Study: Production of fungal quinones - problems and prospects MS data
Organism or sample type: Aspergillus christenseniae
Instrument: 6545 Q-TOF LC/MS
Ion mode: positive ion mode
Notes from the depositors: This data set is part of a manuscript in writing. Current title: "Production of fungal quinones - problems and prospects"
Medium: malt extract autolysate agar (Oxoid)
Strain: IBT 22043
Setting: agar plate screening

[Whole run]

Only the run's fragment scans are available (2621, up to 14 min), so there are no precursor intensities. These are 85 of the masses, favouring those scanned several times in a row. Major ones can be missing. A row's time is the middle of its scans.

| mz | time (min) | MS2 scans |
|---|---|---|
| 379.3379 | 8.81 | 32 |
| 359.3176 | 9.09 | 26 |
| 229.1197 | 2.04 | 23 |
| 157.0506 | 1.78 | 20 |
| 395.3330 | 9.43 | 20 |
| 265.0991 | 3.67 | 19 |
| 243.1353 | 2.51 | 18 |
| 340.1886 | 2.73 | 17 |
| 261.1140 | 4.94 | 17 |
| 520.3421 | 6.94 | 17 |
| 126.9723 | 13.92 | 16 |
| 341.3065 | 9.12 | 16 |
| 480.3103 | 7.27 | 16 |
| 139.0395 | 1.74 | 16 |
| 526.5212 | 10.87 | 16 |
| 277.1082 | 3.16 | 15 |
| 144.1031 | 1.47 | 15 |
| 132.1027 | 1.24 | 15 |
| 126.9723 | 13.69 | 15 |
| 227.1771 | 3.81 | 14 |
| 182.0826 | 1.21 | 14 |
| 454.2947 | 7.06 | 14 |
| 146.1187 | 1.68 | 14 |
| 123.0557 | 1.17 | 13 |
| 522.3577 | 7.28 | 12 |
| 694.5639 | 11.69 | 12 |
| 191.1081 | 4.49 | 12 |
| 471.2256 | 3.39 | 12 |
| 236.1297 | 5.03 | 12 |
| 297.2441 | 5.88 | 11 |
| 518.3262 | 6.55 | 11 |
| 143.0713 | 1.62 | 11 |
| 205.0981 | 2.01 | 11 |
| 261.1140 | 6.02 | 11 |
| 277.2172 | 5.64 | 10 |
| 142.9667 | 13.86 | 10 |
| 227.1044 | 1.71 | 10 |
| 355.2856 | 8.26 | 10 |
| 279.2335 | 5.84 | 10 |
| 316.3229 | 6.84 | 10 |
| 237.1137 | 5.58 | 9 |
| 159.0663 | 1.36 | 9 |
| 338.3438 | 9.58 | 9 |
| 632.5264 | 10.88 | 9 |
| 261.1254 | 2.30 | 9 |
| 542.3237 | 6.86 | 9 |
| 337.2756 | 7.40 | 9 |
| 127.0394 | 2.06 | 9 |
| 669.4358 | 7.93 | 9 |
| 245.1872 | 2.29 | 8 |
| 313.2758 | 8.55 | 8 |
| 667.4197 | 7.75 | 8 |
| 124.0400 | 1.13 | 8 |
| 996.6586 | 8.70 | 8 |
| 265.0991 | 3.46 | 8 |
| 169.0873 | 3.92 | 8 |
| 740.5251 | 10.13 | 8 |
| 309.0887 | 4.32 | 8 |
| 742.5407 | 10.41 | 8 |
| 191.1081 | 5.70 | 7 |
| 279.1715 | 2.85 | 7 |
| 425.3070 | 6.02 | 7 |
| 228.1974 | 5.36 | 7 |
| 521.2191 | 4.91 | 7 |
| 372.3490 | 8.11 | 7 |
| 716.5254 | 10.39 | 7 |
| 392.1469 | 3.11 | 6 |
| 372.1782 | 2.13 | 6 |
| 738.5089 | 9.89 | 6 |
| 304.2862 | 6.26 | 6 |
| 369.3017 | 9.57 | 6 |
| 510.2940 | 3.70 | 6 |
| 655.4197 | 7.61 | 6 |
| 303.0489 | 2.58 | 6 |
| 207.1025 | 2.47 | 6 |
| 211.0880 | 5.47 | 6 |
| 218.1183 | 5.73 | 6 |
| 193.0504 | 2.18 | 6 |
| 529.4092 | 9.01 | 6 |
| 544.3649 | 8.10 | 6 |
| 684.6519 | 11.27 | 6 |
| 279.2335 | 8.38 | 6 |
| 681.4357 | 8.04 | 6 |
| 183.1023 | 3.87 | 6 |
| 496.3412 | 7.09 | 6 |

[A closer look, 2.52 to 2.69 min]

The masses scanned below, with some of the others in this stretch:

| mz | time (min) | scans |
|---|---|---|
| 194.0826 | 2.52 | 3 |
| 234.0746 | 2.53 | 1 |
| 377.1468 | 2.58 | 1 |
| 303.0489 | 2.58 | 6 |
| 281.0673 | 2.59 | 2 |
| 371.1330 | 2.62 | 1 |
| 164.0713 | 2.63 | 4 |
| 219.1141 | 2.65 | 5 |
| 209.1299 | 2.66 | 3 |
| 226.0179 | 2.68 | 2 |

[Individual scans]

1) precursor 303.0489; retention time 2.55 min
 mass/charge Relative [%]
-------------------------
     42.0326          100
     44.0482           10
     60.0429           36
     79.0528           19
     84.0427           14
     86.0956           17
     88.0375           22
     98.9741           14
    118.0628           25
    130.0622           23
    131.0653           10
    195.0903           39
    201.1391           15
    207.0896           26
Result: Formula candidates: C14H12ClN4S+, score 0.08. Low-mass fragments fit 86.0956 C5H12N+, 79.0528 C6H7+, 44.0482 C2H6N+, 42.0326 C2H4N+.

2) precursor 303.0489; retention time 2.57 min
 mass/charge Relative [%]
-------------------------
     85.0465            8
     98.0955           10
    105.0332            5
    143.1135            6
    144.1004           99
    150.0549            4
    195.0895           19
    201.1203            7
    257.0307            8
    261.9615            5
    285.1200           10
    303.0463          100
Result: Best ion formula, uncertain: C13H12NaO7+. This ion alone may not settle the call. Some main peaks are unassigned, so the spectrum may be mixed.

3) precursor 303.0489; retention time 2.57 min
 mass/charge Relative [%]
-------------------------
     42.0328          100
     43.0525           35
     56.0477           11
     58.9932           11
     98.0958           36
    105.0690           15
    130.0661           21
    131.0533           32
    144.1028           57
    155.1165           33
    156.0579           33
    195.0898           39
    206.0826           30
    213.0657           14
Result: Best ion formula, uncertain: C13H12NaO7+. This ion alone may not settle the call. Some main peaks are unassigned, so the spectrum may be mixed.

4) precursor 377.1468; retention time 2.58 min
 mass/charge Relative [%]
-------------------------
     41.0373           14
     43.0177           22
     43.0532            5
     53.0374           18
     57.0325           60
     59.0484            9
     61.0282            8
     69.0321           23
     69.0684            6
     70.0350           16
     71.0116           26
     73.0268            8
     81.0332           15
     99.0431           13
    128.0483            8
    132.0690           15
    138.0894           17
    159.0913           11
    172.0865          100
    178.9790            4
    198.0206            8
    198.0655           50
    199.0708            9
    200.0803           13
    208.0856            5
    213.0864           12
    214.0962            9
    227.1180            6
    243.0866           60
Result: C17H20N4O6, [M+H]+: Riboflavin or an isomer (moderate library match). Cc1cc2nc3c(=O)[nH]c(=O)nc-3n(CC(O)C(O)C(O)CO)c2cc1C

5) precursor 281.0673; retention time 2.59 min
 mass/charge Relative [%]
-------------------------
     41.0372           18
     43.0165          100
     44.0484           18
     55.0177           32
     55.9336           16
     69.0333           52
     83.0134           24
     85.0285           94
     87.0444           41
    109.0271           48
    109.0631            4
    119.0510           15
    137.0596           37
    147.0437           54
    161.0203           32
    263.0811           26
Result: Best ion formula, uncertain: C13H13O7+. This scan alone may not settle the call. Confidence 0.85.

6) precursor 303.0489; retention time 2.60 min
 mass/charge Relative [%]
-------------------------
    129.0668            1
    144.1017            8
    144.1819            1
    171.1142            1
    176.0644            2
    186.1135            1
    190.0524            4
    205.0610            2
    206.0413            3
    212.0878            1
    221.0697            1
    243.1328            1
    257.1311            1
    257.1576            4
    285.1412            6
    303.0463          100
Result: Best ion formula, uncertain: C13H12NaO7+. This ion alone may not settle the call.

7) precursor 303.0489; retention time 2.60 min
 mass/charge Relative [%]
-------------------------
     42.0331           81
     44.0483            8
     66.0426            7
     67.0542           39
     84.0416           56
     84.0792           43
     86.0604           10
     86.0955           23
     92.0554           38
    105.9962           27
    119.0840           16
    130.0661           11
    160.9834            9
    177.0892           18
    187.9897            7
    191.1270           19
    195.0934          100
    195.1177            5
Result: Low-mass fragments fit 86.0955 C5H12N+, 84.0792 C5H10N+, 67.0542 C5H7+, 44.0483 C2H6N+, 42.0331 C2H4N+.

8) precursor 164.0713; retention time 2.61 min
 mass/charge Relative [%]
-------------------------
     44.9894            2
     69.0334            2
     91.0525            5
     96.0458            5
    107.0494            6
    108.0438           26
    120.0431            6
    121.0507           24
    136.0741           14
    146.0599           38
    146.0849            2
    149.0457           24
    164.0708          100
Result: Likely formula C9H9NO2 ([M+H]+, ion C9H10NO2+). Confidence 0.91.
Ranked candidates for C9H9NO2 [M+H]+: 3,4-dihydro-2H-quinolizine-1,6-dione, O=C1CCCn2c1cccc2=O (18%); 3-hydroxy-5-methyl-5,6-dihydrocyclopenta[b]pyridin-7-one, CC1CC(=O)c2ncc(O)cc21 (14%); other (68%)

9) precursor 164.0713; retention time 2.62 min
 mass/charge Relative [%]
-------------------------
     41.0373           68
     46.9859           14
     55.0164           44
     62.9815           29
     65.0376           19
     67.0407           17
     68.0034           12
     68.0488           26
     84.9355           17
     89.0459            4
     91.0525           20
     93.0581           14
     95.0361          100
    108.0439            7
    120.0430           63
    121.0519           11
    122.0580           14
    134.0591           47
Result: Likely formula C9H9NO2 ([M+H]+, ion C9H10NO2+). Confidence 0.89.
Ranked candidates for C9H9NO2 [M+H]+: O=C1CCc2cc(O)ccc2N1 (10%); 4-(4-oxo-1H-pyridin-2-yl)but-3-enal, O=CCC=Cc1cc(=O)cc[nH]1 (6%); 1-(5-methoxy-3-pyridinyl)prop-2-yn-1-ol, C#CC(O)c1cncc(OC)c1 (5%); other (79%)

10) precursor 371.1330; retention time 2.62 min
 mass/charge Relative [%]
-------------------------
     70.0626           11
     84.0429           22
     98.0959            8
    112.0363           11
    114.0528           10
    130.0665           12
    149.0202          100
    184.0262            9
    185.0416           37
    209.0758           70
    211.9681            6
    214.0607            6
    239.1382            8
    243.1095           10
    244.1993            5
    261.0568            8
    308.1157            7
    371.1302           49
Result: Neutral losses: C6H10O5 to 209.0758. Low-mass fragments fit 98.0959 C6H12N+, 84.0429 C4H6NO+.

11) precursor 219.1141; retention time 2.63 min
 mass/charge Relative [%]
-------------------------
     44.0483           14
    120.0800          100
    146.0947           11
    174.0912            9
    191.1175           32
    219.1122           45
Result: The ion is C12H15N2O2+. Confidence 1.00. Class: Carboxylic acids and derivatives.
Ranked candidates for C12H14N2O2 [M+H]+: Cyclo(L-Phe-Ala), CC1NC(=O)C(Cc2ccccc2)NC1=O (46%); other (54%)

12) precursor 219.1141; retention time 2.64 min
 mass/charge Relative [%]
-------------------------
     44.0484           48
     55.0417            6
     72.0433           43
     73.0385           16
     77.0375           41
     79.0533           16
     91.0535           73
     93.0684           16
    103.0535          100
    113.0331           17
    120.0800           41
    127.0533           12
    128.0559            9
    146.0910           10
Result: Likely formula C12H14N2O2 ([M+H]+, ion C12H15N2O2+). Confidence 0.97. Class: Carboxylic acids and derivatives.
Ranked candidates for C12H14N2O2 [M+H]+: 3-benzyl-1-methylpiperazine-2,5-dione, CN1CC(=O)NC(Cc2ccccc2)C1=O (49%); Cyclo(L-Phe-Ala), CC1NC(=O)C(Cc2ccccc2)NC1=O (17%); other (34%)

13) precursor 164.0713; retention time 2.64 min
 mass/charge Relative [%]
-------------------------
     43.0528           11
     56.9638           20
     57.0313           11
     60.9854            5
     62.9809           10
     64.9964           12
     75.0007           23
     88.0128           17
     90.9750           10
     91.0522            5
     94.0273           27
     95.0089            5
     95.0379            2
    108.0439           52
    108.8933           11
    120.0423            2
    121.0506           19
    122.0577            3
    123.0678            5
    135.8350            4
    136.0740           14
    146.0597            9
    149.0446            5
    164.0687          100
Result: Likely formula C9H9NO2 ([M+H]+, ion C9H10NO2+).

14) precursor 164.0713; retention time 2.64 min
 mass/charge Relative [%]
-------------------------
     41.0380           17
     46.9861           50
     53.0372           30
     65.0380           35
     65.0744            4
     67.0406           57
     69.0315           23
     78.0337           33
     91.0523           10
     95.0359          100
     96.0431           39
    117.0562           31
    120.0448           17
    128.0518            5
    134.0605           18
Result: Likely formula C9H9NO2 ([M+H]+, ion C9H10NO2+). Confidence 0.88.

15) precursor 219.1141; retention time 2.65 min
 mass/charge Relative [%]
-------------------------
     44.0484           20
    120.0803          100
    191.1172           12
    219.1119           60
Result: The ion is C12H15N2O2+. Confidence 1.00.
Ranked candidates for C12H14N2O2 [M+H]+: Cyclo(L-Phe-Ala), CC1NC(=O)C(Cc2ccccc2)NC1=O (46%); other (54%)

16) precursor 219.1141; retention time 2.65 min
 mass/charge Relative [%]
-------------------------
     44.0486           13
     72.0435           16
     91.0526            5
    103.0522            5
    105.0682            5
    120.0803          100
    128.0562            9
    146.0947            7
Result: Likely formula C12H14N2O2 ([M+H]+, ion C12H15N2O2+). Confidence 0.95.
Ranked candidates for C12H14N2O2 [M+H]+: Cyclo(L-Phe-Ala), CC1NC(=O)C(Cc2ccccc2)NC1=O (45%); other (55%)

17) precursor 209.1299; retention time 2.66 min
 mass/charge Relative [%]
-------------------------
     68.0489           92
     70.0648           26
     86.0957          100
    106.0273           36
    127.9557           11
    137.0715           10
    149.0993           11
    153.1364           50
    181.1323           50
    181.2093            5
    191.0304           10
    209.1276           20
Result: The ion is C11H17N2O2+. Confidence 1.00.

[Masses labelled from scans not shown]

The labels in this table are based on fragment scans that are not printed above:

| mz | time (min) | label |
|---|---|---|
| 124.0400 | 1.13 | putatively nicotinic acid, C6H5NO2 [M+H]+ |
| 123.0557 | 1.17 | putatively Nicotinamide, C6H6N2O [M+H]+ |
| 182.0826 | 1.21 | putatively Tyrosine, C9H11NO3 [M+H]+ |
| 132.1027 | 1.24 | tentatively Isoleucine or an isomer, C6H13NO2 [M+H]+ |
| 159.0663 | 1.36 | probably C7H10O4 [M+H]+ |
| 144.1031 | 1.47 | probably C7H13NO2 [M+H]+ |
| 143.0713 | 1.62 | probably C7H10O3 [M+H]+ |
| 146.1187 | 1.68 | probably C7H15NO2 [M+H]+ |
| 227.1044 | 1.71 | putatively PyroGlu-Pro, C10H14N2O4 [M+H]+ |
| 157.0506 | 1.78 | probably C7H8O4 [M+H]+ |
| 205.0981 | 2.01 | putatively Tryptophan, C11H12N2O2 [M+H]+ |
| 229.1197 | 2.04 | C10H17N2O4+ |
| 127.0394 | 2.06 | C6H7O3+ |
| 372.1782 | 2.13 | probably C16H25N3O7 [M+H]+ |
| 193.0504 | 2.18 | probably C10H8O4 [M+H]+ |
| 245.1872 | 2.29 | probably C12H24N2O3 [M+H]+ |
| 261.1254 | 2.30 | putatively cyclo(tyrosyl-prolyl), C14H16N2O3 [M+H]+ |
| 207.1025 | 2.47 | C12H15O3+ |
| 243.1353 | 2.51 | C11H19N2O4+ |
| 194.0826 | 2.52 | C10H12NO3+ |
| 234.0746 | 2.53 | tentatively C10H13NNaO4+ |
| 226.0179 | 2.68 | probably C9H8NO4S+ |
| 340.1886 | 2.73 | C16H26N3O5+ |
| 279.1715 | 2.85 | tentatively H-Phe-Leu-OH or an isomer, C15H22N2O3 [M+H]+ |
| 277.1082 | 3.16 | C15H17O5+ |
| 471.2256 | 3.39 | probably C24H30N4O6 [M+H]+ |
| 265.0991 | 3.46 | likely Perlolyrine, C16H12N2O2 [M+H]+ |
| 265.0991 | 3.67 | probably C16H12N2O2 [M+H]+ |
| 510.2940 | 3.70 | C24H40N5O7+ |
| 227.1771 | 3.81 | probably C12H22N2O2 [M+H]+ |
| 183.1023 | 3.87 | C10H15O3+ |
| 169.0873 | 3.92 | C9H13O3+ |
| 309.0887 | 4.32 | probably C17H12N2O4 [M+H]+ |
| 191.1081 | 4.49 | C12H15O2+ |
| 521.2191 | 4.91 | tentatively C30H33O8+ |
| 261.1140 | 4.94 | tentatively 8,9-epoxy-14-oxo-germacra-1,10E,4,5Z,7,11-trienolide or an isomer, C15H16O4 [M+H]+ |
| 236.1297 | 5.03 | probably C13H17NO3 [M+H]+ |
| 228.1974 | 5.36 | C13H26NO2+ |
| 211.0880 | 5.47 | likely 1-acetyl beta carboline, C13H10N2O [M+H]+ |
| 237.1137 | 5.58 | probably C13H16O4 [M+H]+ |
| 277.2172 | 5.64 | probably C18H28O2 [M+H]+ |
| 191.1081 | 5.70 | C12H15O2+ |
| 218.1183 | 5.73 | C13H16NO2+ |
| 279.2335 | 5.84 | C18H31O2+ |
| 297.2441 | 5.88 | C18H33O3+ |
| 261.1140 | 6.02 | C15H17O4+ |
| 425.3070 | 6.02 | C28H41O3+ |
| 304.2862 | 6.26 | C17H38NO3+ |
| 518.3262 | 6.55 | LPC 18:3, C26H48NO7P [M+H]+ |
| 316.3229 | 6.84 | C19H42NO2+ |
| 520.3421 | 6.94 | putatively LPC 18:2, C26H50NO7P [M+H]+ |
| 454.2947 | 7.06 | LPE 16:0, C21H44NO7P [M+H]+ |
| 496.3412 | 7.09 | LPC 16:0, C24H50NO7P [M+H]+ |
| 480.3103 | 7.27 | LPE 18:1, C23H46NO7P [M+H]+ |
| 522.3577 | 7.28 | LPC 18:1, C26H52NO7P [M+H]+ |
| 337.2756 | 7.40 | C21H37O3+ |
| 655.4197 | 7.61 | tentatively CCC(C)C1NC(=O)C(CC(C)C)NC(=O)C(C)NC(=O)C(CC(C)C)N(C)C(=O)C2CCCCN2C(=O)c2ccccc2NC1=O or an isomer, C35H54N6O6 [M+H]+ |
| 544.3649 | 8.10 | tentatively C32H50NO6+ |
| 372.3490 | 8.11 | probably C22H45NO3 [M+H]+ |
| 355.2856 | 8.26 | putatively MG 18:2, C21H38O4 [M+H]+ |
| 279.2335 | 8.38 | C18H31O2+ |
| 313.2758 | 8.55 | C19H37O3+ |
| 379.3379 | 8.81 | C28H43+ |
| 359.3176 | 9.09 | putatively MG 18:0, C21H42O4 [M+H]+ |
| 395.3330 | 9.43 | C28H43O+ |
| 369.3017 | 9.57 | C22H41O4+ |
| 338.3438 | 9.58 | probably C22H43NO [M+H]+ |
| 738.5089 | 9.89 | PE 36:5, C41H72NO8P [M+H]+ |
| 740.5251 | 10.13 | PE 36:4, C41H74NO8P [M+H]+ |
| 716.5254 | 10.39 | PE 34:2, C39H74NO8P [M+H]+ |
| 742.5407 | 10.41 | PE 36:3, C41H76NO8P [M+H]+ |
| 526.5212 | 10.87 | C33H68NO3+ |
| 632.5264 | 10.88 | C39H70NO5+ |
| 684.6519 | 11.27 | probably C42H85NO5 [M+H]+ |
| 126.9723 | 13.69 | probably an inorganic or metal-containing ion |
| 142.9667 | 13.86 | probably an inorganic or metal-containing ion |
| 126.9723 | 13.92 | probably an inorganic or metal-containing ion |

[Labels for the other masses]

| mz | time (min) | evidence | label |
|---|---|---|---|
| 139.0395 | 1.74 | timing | probably [M+H-H2O]+ of the molecule that gives 157.0506 (C7H8O4) |
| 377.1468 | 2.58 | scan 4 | tentatively Riboflavin or an isomer, C17H20N4O6 [M+H]+ |
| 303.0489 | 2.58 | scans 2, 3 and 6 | tentatively C13H12NaO7+ (the spectrum may be mixed) |
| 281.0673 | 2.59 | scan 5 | tentatively C13H13O7+ |
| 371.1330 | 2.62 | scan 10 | unlabelled |
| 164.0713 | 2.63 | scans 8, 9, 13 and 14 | probably C9H9NO2 [M+H]+ |
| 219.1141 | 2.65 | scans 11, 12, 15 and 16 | probably C12H14N2O2 [M+H]+ |
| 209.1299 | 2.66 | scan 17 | C11H17N2O2+ |
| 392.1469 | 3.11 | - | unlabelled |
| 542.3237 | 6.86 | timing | probably [M+Na]+ of the molecule that gives 520.3421 (putatively LPC 18:2) |
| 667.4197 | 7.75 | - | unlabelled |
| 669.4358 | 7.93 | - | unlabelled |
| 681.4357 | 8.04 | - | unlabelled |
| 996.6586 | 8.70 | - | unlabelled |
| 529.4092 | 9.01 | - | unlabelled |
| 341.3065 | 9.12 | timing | probably [M+H-H2O]+ of the molecule that gives 359.3176 (putatively MG 18:0) |
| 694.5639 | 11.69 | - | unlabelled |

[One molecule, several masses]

- At 1.78 min, 2 masses probably come from one molecule, C7H8O4: 157.0506 [M+H]+ and 139.0395 [M+H-H2O]+.
- At 6.94 min, 2 masses probably come from one molecule, putatively LPC 18:2 (C26H50NO7P): 520.3421 [M+H]+ and 542.3237 [M+Na]+.
- At 9.09 min, 2 masses probably come from one molecule, putatively MG 18:0 (C21H42O4): 359.3176 [M+H]+ and 341.3065 [M+H-H2O]+.